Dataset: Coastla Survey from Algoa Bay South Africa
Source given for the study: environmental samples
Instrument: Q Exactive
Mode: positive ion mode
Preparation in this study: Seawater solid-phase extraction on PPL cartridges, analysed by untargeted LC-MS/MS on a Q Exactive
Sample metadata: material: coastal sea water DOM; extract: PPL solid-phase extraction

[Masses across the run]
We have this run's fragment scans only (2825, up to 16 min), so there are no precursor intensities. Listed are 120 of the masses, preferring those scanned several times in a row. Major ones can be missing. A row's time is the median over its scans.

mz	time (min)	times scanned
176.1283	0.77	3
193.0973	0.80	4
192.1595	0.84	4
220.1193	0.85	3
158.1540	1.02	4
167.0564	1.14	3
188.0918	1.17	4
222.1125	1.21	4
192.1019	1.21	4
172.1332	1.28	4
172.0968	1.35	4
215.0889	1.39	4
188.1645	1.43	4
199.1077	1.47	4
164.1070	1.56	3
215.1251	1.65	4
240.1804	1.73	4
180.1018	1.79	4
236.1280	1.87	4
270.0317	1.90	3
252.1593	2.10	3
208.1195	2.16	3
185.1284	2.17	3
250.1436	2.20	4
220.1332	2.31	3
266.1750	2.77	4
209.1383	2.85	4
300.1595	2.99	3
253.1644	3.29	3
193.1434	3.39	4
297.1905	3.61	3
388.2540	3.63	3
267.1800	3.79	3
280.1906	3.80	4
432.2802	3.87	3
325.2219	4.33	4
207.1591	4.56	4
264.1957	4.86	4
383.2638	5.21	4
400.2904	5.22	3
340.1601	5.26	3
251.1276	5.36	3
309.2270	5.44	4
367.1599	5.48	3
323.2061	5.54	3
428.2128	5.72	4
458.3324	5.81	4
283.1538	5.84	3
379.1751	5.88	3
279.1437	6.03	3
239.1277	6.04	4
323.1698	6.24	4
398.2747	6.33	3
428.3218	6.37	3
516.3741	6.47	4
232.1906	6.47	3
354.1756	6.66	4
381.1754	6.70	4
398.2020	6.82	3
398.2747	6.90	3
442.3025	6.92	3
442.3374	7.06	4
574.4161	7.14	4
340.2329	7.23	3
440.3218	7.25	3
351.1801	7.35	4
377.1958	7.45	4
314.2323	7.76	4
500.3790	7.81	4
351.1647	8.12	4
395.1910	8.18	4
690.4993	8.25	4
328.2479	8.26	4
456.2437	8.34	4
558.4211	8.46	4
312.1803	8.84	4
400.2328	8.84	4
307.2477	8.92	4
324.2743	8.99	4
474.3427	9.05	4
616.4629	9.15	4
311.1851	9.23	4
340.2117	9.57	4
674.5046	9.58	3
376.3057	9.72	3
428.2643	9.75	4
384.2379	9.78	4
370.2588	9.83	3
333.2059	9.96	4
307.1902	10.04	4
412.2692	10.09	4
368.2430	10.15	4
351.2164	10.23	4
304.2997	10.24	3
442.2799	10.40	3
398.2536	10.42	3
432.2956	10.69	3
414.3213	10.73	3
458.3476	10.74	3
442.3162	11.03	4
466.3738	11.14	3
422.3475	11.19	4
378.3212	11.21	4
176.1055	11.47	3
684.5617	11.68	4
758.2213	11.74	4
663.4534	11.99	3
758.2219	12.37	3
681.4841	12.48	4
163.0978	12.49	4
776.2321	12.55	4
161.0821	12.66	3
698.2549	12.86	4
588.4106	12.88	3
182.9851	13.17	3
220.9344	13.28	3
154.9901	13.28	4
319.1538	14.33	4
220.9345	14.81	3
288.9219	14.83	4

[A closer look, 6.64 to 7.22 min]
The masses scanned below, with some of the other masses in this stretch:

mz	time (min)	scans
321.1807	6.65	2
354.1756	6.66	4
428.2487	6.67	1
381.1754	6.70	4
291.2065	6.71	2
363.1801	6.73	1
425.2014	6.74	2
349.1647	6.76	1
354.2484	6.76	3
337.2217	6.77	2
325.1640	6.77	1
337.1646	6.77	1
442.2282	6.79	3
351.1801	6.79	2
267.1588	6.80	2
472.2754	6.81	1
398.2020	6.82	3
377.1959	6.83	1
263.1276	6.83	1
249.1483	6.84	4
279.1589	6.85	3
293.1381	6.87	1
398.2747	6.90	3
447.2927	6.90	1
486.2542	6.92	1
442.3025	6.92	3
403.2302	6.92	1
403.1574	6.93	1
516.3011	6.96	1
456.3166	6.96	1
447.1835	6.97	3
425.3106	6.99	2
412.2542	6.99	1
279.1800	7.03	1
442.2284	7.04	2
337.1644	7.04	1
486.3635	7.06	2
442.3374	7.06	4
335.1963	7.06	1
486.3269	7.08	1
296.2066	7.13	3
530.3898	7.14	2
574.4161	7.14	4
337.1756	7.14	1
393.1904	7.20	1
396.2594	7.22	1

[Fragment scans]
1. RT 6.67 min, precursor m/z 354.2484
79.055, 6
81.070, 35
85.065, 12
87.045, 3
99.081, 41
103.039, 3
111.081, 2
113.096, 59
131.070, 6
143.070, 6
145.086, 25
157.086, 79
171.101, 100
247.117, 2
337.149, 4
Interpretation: Likely formula C16H32O7 ([M+NH4]+, ion C16H36NO7+). (p = 0.84).
Fragment ions: 79.055 C6H7+; 81.070 C6H9+; 85.065 C5H9O+; 99.081 C6H11O+; 113.096 C7H13O+; 131.070 C6H11O3+; 143.070 C7H11O3+; 145.086 C7H13O3+; 157.086 C8H13O3+; 171.101 C9H15O3+

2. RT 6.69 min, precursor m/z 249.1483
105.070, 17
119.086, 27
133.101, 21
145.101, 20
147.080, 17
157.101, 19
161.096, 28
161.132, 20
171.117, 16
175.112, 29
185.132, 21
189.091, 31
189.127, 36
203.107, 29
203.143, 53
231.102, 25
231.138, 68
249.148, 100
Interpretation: Ion formula C15H21O3+; adduct and structure open. (p = 1.00).
Fragment ions: 105.070 C8H9+ loss of C7H12O3; 119.086 C9H11+ loss of C6H10O3; 145.101 C11H13+ loss of C4H8O3; 147.080 C10H11O+ loss of C5H10O2; 157.101 C12H13+ loss of C3H8O3; 161.096 C11H13O+ loss of C4H8O2; 161.132 C12H17+ loss of C3H4O3; 171.117 C13H15+ loss of C2H6O3; 175.112 C12H15O+ loss of C3H6O2; 185.132 C14H17+ loss of CH2O2 + H2O; 189.091 C12H13O2+ loss of C3H8O; 189.127 C13H17O+ loss of C2H4O2; 203.107 C13H15O2+ loss of C2H6O; 203.143 C14H19O+ loss of CH2O2; 231.138 C15H19O2+ loss of H2O; 249.148 precursor

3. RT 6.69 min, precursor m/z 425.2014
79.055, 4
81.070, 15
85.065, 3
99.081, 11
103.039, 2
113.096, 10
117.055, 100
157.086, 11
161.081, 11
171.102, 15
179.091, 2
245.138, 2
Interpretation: Candidate ion formulas, none certain: C18H33O11+, score 0.84. The first would be C18H32O11 as [M+H]+. If C18H33O11+: assigned ions: 171.102 C9H15O3+, 161.081 C7H13O4+, 157.086 C8H13O3+, 117.055 C5H9O3+, 113.096 C7H13O+, 99.081 C6H11O+, 81.070 C6H9+. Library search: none.

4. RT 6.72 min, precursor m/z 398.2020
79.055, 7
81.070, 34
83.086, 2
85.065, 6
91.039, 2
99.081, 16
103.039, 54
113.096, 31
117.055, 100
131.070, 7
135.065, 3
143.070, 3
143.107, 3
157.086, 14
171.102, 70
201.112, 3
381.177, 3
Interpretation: Ion formula C16H32NO10+; adduct and structure open. Another ion of the same compound would help confirm this. (p = 0.91).
Fragment ions: 79.055 C6H7+; 81.070 C6H9+; 85.065 C5H9O+; 99.081 C6H11O+; 103.039 C4H7O3+; 113.096 C7H13O+; 117.055 C5H9O3+; 131.070 C6H11O3+; 157.086 C8H13O3+; 171.102 C9H15O3+

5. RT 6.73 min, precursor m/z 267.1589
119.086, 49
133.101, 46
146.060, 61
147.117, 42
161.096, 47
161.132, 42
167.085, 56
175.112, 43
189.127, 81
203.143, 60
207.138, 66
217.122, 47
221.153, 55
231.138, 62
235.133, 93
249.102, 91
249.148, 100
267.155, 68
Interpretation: Ion formula C15H23O4+; adduct and structure open. (p = 1.00).
Fragment ions: 119.086 C9H11+ loss of C6H12O4; 147.117 C11H15+ loss of C4H8O4; 161.096 C11H13O+ loss of C4H10O3; 161.132 C12H17+ loss of C3H6O4; 167.085 C13H11+; 175.112 C12H15O+ loss of C3H8O3; 189.127 C13H17O+ loss of C2H6O3; 203.143 C14H19O+ loss of CH2O2 + H2O; 207.138 C13H19O2+ loss of C2H4O2; 217.122 C14H17O2+; 221.153 C14H21O2+ loss of CH2O2; 231.138 C15H19O2+ loss of 2 H2O; 235.133 C14H19O3+ loss of CH4O; 249.148 C15H21O3+ loss of H2O

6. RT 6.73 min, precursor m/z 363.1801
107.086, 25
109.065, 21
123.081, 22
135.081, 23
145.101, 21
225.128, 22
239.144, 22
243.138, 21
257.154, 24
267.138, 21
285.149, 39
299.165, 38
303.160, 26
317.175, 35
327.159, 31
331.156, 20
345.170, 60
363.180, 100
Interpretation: Likely formula C20H26O6 ([M+H]+, ion C20H27O6+). (p = 0.73).
Fragment ions: 107.086 C8H11+; 109.065 C7H9O+; 123.081 C8H11O+; 145.101 C11H13+; 225.128 C16H17O+ loss of C4H10O5; 239.144 C17H19O+ loss of C3H8O5; 243.138 C16H19O2+ loss of C4H8O4; 257.154 C17H21O2+ loss of C3H6O4; 267.138 C18H19O2+; 285.149 C18H21O3+ loss of C2H6O3; 299.165 C19H23O3+ loss of CH2O2 + H2O; 303.160 C18H23O4+ loss of C2H4O2; 317.175 C19H25O4+ loss of CH2O2; 327.159 C20H23O4+ loss of 2 H2O; 345.170 C20H25O5+ loss of H2O; 363.180 precursor

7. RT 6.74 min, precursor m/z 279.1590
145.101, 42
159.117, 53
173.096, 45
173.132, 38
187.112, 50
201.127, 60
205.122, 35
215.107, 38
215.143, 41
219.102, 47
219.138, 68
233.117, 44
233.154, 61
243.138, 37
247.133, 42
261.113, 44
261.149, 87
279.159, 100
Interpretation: Ion formula C16H23O4+; adduct and structure open. (p = 1.00).
Fragment ions: 145.101 C11H13+ loss of C5H10O4; 159.117 C12H15+ loss of C4H8O4; 173.096 C12H13O+ loss of C4H10O3; 173.132 C13H17+ loss of C3H6O4; 187.112 C13H15O+ loss of C3H8O3; 201.127 C14H17O+ loss of C2H6O3; 205.122 C13H17O2+ loss of C3H6O2; 215.107 C14H15O2+; 215.143 C15H19O+ loss of CH2O2 + H2O; 219.102 C13H15O3+ loss of C3H8O; 219.138 C14H19O2+ loss of C2H4O2; 233.117 C14H17O3+ loss of C2H6O; 233.154 C15H21O2+ loss of CH2O2; 243.138 C16H19O2+ loss of 2 H2O; 247.133 C15H19O3+ loss of CH4O; 261.149 C16H21O3+ loss of H2O; 279.159 precursor

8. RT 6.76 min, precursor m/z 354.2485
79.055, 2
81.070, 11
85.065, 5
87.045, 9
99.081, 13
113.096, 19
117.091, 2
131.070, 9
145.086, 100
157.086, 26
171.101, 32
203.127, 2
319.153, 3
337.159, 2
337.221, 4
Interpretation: Likely formula C16H32O7 ([M+NH4]+, ion C16H36NO7+). (p = 0.87).
Fragment ions: 81.070 C6H9+; 85.065 C5H9O+; 87.045 C4H7O2+; 99.081 C6H11O+; 113.096 C7H13O+; 131.070 C6H11O3+; 145.086 C7H13O3+; 157.086 C8H13O3+; 171.101 C9H15O3+

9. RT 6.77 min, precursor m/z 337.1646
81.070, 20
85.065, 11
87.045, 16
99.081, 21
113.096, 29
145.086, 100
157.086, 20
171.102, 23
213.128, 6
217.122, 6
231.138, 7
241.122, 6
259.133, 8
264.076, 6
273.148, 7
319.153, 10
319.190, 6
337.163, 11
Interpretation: Likely formula C18H24O6 ([M+H]+, ion C18H25O6+). (p = 0.85).
Fragment ions: 81.070 C6H9+; 85.065 C5H9O+; 87.045 C4H7O2+; 99.081 C6H11O+; 113.096 C7H13O+; 145.086 C7H13O3+ loss of C11H12O3; 157.086 C8H13O3+ loss of C10H12O3; 171.102 C9H15O3+ loss of C9H10O3; 213.128 C15H17O+ loss of C3H8O5; 217.122 C14H17O2+ loss of C4H8O4; 231.138 C15H19O2+ loss of C3H6O4; 241.122 C16H17O2+; 259.133 C16H19O3+ loss of C2H6O3; 273.148 C17H21O3+ loss of CH2O2 + H2O; 319.153 C18H23O5+ loss of H2O; 337.163 precursor

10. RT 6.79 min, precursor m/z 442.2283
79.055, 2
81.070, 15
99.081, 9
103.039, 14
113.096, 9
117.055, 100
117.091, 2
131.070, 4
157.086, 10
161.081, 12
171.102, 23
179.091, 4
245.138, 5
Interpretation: Best formula C18H32O11 as [M+NH4]+; not identified further.
Fragment ions: 81.070 C6H9+; 99.081 C6H11O+; 103.039 C4H7O3+; 113.096 C7H13O+; 117.055 C5H9O3+; 157.086 C8H13O3+; 161.081 C7H13O4+; 171.102 C9H15O3+; 245.138 C12H21O5+ loss of C6H15NO6

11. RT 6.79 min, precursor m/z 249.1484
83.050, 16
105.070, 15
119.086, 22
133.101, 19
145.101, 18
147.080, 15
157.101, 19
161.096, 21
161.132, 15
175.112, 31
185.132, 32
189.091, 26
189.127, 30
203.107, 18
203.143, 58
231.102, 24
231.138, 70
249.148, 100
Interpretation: Ion formula C15H21O3+; adduct and structure open. (p = 1.00). Likely class: Prenol lipids.
Fragment ions: 83.050 C5H7O+ loss of C10H14O2; 105.070 C8H9+ loss of C7H12O3; 119.086 C9H11+ loss of C6H10O3; 145.101 C11H13+ loss of C4H8O3; 147.080 C10H11O+ loss of C5H10O2; 157.101 C12H13+ loss of C3H8O3; 161.096 C11H13O+ loss of C4H8O2; 161.132 C12H17+ loss of C3H4O3; 175.112 C12H15O+ loss of C3H6O2; 185.132 C14H17+ loss of CH2O2 + H2O; 189.091 C12H13O2+ loss of C3H8O; 189.127 C13H17O+ loss of C2H4O2; 203.107 C13H15O2+ loss of C2H6O; 203.143 C14H19O+ loss of CH2O2; 231.138 C15H19O2+ loss of H2O; 249.148 precursor

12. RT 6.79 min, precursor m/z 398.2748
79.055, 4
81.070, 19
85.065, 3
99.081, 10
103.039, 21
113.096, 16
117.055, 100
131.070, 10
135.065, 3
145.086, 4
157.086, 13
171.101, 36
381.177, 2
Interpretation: Likely formula C18H36O8 ([M+NH4]+, ion C18H40NO8+). (p = 0.96).
Fragment ions: 81.070 C6H9+; 99.081 C6H11O+; 103.039 C4H7O3+; 113.096 C7H13O+; 117.055 C5H9O3+; 131.070 C6H11O3+; 145.086 C7H13O3+; 157.086 C8H13O3+; 171.101 C9H15O3+

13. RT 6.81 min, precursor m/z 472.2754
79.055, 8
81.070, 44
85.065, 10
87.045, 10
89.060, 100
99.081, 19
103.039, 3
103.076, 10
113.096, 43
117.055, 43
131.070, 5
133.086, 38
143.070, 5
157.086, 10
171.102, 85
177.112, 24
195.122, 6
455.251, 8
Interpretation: Tentative composition C20H42NO11+. (p = 0.52).
Fragment ions: 79.055 C6H7+; 81.070 C6H9+; 85.065 C5H9O+; 87.045 C4H7O2+; 89.060 C4H9O2+; 99.081 C6H11O+; 103.076 C5H11O2+; 113.096 C7H13O+; 117.055 C5H9O3+; 131.070 C6H11O3+; 143.070 C7H11O3+; 157.086 C8H13O3+; 171.102 C9H15O3+; 177.112 C8H17O4+; 195.122 C8H19O5+

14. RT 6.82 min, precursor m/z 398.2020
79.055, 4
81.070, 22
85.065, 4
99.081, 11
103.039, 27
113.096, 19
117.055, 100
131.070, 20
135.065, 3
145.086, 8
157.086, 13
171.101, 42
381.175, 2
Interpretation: Ion formula C16H32NO10+; adduct and structure open. Another ion of the same compound would help confirm this. (p = 0.92).
Fragment ions: 81.070 C6H9+; 99.081 C6H11O+; 103.039 C4H7O3+; 113.096 C7H13O+; 117.055 C5H9O3+; 131.070 C6H11O3+; 145.086 C7H13O3+; 157.086 C8H13O3+; 171.101 C9H15O3+

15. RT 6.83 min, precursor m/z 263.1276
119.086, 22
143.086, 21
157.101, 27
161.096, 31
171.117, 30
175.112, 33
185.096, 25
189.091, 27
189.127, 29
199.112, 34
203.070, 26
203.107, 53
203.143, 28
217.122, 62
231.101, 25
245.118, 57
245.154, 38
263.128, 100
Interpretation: Ion formula C15H19O4+; adduct and structure open. (p = 1.00).
Fragment ions: 119.086 C9H11+ loss of C6H8O4; 143.086 C11H11+ loss of C4H8O4; 157.101 C12H13+ loss of C3H6O4; 161.096 C11H13O+ loss of C4H6O3; 171.117 C13H15+ loss of C2H4O4; 175.112 C12H15O+ loss of C3H4O3; 185.096 C13H13O+ loss of C2H6O3; 189.091 C12H13O2+ loss of C3H6O2; 189.127 C13H17O+ loss of C2H2O3; 199.112 C14H15O+ loss of CH2O2 + H2O; 203.070 C12H11O3+ loss of C3H8O; 203.107 C13H15O2+ loss of C2H4O2; 217.122 C14H17O2+ loss of CH2O2; 231.101 C14H15O3+ loss of CH4O; 245.118 C15H17O3+ loss of H2O; 263.128 precursor

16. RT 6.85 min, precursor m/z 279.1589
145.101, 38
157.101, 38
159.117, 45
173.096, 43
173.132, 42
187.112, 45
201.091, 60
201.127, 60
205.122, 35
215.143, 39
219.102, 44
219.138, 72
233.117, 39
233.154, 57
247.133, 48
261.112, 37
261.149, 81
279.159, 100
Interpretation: Ion formula C16H23O4+; adduct and structure open. (p = 1.00).
Fragment ions: 145.101 C11H13+ loss of C5H10O4; 157.101 C12H13+ loss of C4H10O4; 159.117 C12H15+ loss of C4H8O4; 173.096 C12H13O+ loss of C4H10O3; 173.132 C13H17+ loss of C3H6O4; 187.112 C13H15O+ loss of C3H8O3; 201.091 C13H13O2+; 201.127 C14H17O+ loss of C2H6O3; 205.122 C13H17O2+ loss of C3H6O2; 215.143 C15H19O+ loss of CH2O2 + H2O; 219.102 C13H15O3+ loss of C3H8O; 219.138 C14H19O2+ loss of C2H4O2; 233.117 C14H17O3+ loss of C2H6O; 233.154 C15H21O2+ loss of CH2O2; 247.133 C15H19O3+ loss of CH4O; 261.149 C16H21O3+ loss of H2O; 279.159 precursor

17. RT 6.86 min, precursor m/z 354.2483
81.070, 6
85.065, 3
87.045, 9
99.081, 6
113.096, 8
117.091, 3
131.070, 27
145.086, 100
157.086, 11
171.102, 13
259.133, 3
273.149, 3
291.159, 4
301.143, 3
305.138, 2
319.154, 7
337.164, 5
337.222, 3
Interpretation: Likely formula C16H32O7 ([M+NH4]+, ion C16H36NO7+). (p = 0.86).
Fragment ions: 81.070 C6H9+; 87.045 C4H7O2+; 99.081 C6H11O+; 113.096 C7H13O+; 131.070 C6H11O3+; 145.086 C7H13O3+; 157.086 C8H13O3+; 171.102 C9H15O3+

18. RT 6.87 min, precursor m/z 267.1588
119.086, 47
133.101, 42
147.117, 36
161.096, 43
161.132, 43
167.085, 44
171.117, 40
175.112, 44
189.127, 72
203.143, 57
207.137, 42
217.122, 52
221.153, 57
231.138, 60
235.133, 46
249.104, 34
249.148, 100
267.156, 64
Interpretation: Ion formula C15H23O4+; adduct and structure open. (p = 1.00).
Fragment ions: 119.086 C9H11+ loss of C6H12O4; 147.117 C11H15+ loss of C4H8O4; 161.096 C11H13O+ loss of C4H10O3; 161.132 C12H17+ loss of C3H6O4; 167.085 C13H11+; 171.117 C13H15+; 175.112 C12H15O+ loss of C3H8O3; 189.127 C13H17O+ loss of C2H6O3; 203.143 C14H19O+ loss of CH2O2 + H2O; 207.137 C13H19O2+ loss of C2H4O2; 217.122 C14H17O2+; 221.153 C14H21O2+ loss of CH2O2; 231.138 C15H19O2+ loss of 2 H2O; 235.133 C14H19O3+ loss of CH4O; 249.148 C15H21O3+ loss of H2O

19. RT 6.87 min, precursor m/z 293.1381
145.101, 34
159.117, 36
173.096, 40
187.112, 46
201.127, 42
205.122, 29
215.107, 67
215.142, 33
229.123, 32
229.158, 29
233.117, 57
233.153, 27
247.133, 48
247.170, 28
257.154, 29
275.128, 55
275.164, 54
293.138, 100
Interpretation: Ion formula C16H21O5+; adduct and structure open. (p = 1.00).
Fragment ions: 145.101 C11H13+ loss of C5H8O5; 159.117 C12H15+ loss of C4H6O5; 173.096 C12H13O+ loss of C4H8O4; 187.112 C13H15O+ loss of C3H6O4; 201.127 C14H17O+ loss of C2H4O4; 205.122 C13H17O2+ loss of C3H4O3; 215.107 C14H15O2+ loss of C2H6O3; 215.142 C15H19O+ loss of CH2O4; 229.123 C15H17O2+ loss of CH2O2 + H2O; 233.117 C14H17O3+ loss of C2H4O2; 247.133 C15H19O3+ loss of CH2O2; 275.128 C16H19O4+ loss of H2O; 293.138 precursor

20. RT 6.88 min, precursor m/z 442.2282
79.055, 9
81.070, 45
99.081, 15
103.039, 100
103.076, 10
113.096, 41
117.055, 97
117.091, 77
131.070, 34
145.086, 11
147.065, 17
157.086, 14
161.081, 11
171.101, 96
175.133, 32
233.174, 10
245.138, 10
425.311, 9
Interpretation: Best formula C18H32O11 as [M+NH4]+; not identified further.
Fragment ions: 79.055 C6H7+; 81.070 C6H9+; 99.081 C6H11O+; 103.039 C4H7O3+; 103.076 C5H11O2+; 113.096 C7H13O+; 117.055 C5H9O3+; 117.091 C6H13O2+; 131.070 C6H11O3+; 145.086 C7H13O3+; 147.065 C6H11O4+; 157.086 C8H13O3+; 161.081 C7H13O4+; 171.101 C9H15O3+; 175.133 C9H19O3+; 233.174 C12H25O4+; 245.138 C12H21O5+ loss of C6H15NO6

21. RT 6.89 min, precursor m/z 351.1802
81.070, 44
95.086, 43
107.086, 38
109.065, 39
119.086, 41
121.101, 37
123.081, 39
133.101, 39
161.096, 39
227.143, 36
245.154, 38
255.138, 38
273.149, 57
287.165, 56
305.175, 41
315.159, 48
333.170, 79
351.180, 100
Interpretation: Likely formula C19H26O6 ([M+H]+, ion C19H27O6+). (p = 0.88).
Fragment ions: 81.070 C6H9+; 95.086 C7H11+; 107.086 C8H11+; 109.065 C7H9O+; 119.086 C9H11+; 123.081 C8H11O+; 161.096 C11H13O+ loss of C8H14O5; 227.143 C16H19O+ loss of C3H8O5; 245.154 C16H21O2+ loss of C3H6O4; 255.138 C17H19O2+; 273.149 C17H21O3+ loss of C2H6O3; 287.165 C18H23O3+ loss of CH2O2 + H2O; 305.175 C18H25O4+ loss of CH2O2; 315.159 C19H23O4+ loss of 2 H2O; 333.170 C19H25O5+ loss of H2O; 351.180 precursor

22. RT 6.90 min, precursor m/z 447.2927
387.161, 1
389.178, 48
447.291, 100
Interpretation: Ion formula C21H44NaO8+; adduct and structure open. Another ion of the same compound would help confirm this.

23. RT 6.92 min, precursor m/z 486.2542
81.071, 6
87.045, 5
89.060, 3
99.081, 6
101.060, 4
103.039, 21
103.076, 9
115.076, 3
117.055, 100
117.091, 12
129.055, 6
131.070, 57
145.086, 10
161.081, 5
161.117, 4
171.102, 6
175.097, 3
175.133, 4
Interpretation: Likely formula C20H36O12 ([M+NH4]+, ion C20H40NO12+). (p = 0.88).
Fragment ions: 81.071 C6H9+; 87.045 C4H7O2+; 99.081 C6H11O+; 101.060 C5H9O2+; 103.039 C4H7O3+; 103.076 C5H11O2+; 117.055 C5H9O3+; 117.091 C6H13O2+; 129.055 C6H9O3+; 131.070 C6H11O3+; 145.086 C7H13O3+; 161.081 C7H13O4+; 171.102 C9H15O3+; 175.133 C9H19O3+

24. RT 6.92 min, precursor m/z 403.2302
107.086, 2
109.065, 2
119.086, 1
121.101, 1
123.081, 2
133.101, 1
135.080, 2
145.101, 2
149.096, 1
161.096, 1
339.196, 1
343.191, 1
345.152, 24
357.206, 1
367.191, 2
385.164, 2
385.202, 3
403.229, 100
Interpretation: Comes out with scan 12, and the two masses fit one molecule, C18H36O8, as [M+NH4]+ there and [M+Na]+ here. So this ion is probably C18H36NaO8+.
Fragment ions: 107.086 C8H11+; 109.065 C7H9O+; 119.086 C9H11+; 123.081 C8H11O+; 145.101 C11H13+; 149.096 C10H13O+; 161.096 C11H13O+; 345.152 C14H26NaO8+ loss of C4H10; 403.229 precursor
Chance of each structure for C18H36O8 [M+Na]+: CCC(C)COCCOCCOCCOCCOCCOCCC(=O)O, p=0.18; CC(O)COC(C)COC(C)COC(C)COC(C)COCCC(=O)O, p=0.16; CCCCCOCCOCCOCCOCCOCCOCCC(=O)O, p=0.05; something else, p=0.61

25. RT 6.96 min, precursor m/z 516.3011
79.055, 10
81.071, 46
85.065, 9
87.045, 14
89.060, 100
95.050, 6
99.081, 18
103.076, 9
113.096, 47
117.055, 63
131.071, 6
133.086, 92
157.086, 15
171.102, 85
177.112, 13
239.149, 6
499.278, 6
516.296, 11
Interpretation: Tentative composition C26H46NO7S+. (p = 0.56).
Fragment ions: 79.055 C6H7+; 81.071 C6H9+; 85.065 C5H9O+; 87.045 C4H7O2+; 95.050 C6H7O+; 99.081 C6H11O+; 103.076 C5H11O2+; 113.096 C7H13O+; 117.055 C5H9O3+; 131.071 C6H11O3+; 157.086 C8H13O3+; 171.102 C9H15O3+; 239.149 C10H23O6+; 516.296 precursor

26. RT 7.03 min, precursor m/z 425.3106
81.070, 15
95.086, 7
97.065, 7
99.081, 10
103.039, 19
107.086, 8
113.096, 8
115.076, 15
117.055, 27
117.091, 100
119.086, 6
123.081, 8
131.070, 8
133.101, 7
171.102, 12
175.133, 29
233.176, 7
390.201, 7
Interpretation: [M+H]+ of C21H44O8; probably PPG (7), CC(O)COC(C)COC(C)COC(C)COC(C)COC(C)COC(C)CO or a near isomer. (p = 0.78).
Fragment ions: 81.070 C6H9+; 95.086 C7H11+; 97.065 C6H9O+; 99.081 C6H11O+; 103.039 C4H7O3+; 107.086 C8H11+; 113.096 C7H13O+; 115.076 C6H11O2+; 117.055 C5H9O3+; 117.091 C6H13O2+; 119.086 C9H11+; 123.081 C8H11O+; 131.070 C6H11O3+; 171.102 C9H15O3+; 175.133 C9H19O3+
Chance of each structure for C21H44O8 [M+H]+: PPG (7), CC(O)COC(C)COC(C)COC(C)COC(C)COC(C)COC(C)CO, p=0.29; CC(O)COCC(C)OCC(C)OCC(C)OCC(C)OCC(C)OCC(C)O, p=0.05; OCCCOCCCOCCCOCCCOCCCOCCCOCCCO, p=0.04; something else, p=0.62

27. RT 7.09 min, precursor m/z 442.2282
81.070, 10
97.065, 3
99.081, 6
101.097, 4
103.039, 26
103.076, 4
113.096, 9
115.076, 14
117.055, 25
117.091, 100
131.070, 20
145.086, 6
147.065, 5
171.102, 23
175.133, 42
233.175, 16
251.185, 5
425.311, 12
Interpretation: Candidate ion formulas, none certain: C18H36NO11+, score 0.84. The first would be C18H32O11 as [M+NH4]+. If C18H36NO11+: assigned product ions: 251.185 C12H27O5+, 233.175 C12H25O4+, 175.133 C9H19O3+, 171.102 C9H15O3+, 147.065 C6H11O4+, 145.086 C7H13O3+, 131.070 C6H11O3+, 117.091 C6H13O2+, 117.055 C5H9O3+, 115.076 C6H11O2+, 113.096 C7H13O+, 103.039 C4H7O3+, 99.081 C6H11O+, 81.070 C6H9+. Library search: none.

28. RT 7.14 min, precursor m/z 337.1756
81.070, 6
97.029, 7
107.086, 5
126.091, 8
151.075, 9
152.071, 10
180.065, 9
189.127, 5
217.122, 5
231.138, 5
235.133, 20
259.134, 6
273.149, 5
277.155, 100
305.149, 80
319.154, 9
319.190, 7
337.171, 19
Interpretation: Likely formula C17H24N2O5 ([M+H]+, ion C17H25N2O5+). (p = 0.90).
Fragment ions: 81.070 C6H9+; 97.029 C5H5O2+; 107.086 C8H11+; 126.091 C7H12NO+; 151.075 C9H11O2+ loss of C8H14N2O3; 152.071 C8H10NO2+ loss of C9H15NO3; 180.065 C9H10NO3+ loss of C8H15NO2; 189.127 C13H17O+ loss of C4H8N2O4; 217.122 C14H17O2+ loss of C3H8N2O3; 231.138 C15H19O2+ loss of C2H6N2O3; 235.133 C14H19O3+ loss of C3H6N2O2; 259.134 C16H19O3+ loss of CH6N2O2; 277.155 C15H21N2O3+ loss of C2H4O2; 305.149 C16H21N2O4+ loss of CH4O

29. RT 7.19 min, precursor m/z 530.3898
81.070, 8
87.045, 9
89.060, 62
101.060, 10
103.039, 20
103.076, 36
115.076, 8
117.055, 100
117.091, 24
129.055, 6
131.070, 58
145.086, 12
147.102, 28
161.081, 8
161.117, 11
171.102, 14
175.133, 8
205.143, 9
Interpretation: Likely formula C25H52O10 ([M+NH4]+, ion C25H56NO10+). (p = 0.88).
Fragment ions: 81.070 C6H9+; 87.045 C4H7O2+; 89.060 C4H9O2+; 101.060 C5H9O2+; 103.039 C4H7O3+; 103.076 C5H11O2+; 115.076 C6H11O2+; 117.055 C5H9O3+; 117.091 C6H13O2+; 129.055 C6H9O3+; 131.070 C6H11O3+; 145.086 C7H13O3+; 147.102 C7H15O3+; 161.081 C7H13O4+; 161.117 C8H17O3+; 171.102 C9H15O3+; 175.133 C9H19O3+; 205.143 C10H21O4+

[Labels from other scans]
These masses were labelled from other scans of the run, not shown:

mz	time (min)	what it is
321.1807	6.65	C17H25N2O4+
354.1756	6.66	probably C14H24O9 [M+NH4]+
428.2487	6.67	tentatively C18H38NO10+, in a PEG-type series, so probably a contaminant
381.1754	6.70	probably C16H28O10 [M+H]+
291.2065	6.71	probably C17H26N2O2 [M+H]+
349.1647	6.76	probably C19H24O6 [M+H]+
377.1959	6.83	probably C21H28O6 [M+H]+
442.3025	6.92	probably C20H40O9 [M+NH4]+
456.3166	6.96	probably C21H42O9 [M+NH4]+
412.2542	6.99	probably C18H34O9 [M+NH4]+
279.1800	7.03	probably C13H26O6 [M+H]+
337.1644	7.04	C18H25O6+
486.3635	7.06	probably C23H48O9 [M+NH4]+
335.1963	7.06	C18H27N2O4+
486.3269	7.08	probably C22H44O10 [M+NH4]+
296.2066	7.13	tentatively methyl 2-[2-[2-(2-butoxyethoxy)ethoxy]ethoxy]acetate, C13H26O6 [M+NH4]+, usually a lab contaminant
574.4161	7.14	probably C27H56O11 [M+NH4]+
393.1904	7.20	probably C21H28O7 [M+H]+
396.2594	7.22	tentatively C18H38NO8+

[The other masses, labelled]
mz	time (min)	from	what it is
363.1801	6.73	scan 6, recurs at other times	probably C20H26O6 [M+H]+ (perhaps background, or a peak's tail)
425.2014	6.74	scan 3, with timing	probably [M+H]+ of the molecule that gives 442.2282 (C18H32O11)
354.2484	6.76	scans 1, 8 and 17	probably C16H32O7 [M+NH4]+
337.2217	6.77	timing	probably [M+H]+ of the molecule that gives 354.2484 (C16H32O7)
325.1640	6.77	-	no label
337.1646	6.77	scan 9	probably C18H24O6 [M+H]+
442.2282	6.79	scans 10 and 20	probably C18H32O11 [M+NH4]+
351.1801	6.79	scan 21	probably C19H26O6 [M+H]+
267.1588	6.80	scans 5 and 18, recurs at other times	C15H23O4+ (perhaps background, or a peak's tail)
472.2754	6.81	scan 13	tentatively C20H42NO11+, in a PEG-type series, so probably a contaminant
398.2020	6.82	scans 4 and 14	probably C16H32NO10+
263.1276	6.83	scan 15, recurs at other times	C15H19O4+ (perhaps background, or a peak's tail)
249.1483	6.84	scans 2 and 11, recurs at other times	C15H21O3+ (perhaps background, or a peak's tail)
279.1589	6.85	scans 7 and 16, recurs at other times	C16H23O4+ (perhaps background, or a peak's tail)
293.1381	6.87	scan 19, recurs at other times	C16H21O5+ (perhaps background, or a peak's tail)
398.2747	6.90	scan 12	probably C18H36O8 [M+NH4]+
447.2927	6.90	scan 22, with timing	probably [M+Na]+ of the molecule that gives 425.3106 (likely PPG (7) or an isomer), usually a lab contaminant
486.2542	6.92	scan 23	probably C20H36O12 [M+NH4]+
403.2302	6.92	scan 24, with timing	probably [M+Na]+ of the molecule that gives 398.2747 (C18H36O8)
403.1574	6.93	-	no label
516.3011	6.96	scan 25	tentatively C26H46NO7S+, in a PEG-type series, so probably a contaminant
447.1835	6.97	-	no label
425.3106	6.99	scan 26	likely PPG (7) or an isomer, C21H44O8 [M+H]+, usually a lab contaminant
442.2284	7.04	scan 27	no label
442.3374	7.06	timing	probably [M+NH4]+ of the molecule that gives 425.3106 (likely PPG (7) or an isomer), usually a lab contaminant
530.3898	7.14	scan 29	probably C25H52O10 [M+NH4]+
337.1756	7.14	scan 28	probably C17H24N2O5 [M+H]+

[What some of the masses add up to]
- At 6.76 min, 2 masses probably come from one molecule, C16H32O7: 354.2484 [M+NH4]+ and 337.2217 [M+H]+.
- At 6.79 min, 2 masses probably come from one molecule, C18H32O11: 442.2282 [M+NH4]+ and 425.2014 [M+H]+.
- At 6.90 min, 2 masses probably come from one molecule, C18H36O8: 398.2747 [M+NH4]+ and 403.2302 [M+Na]+.
- At 6.99 min, 3 masses probably come from one molecule, likely PPG (7) or an isomer (C21H44O8), usually a lab contaminant: 425.3106 [M+H]+, 447.2927 [M+Na]+ and 442.3374 [M+NH4]+.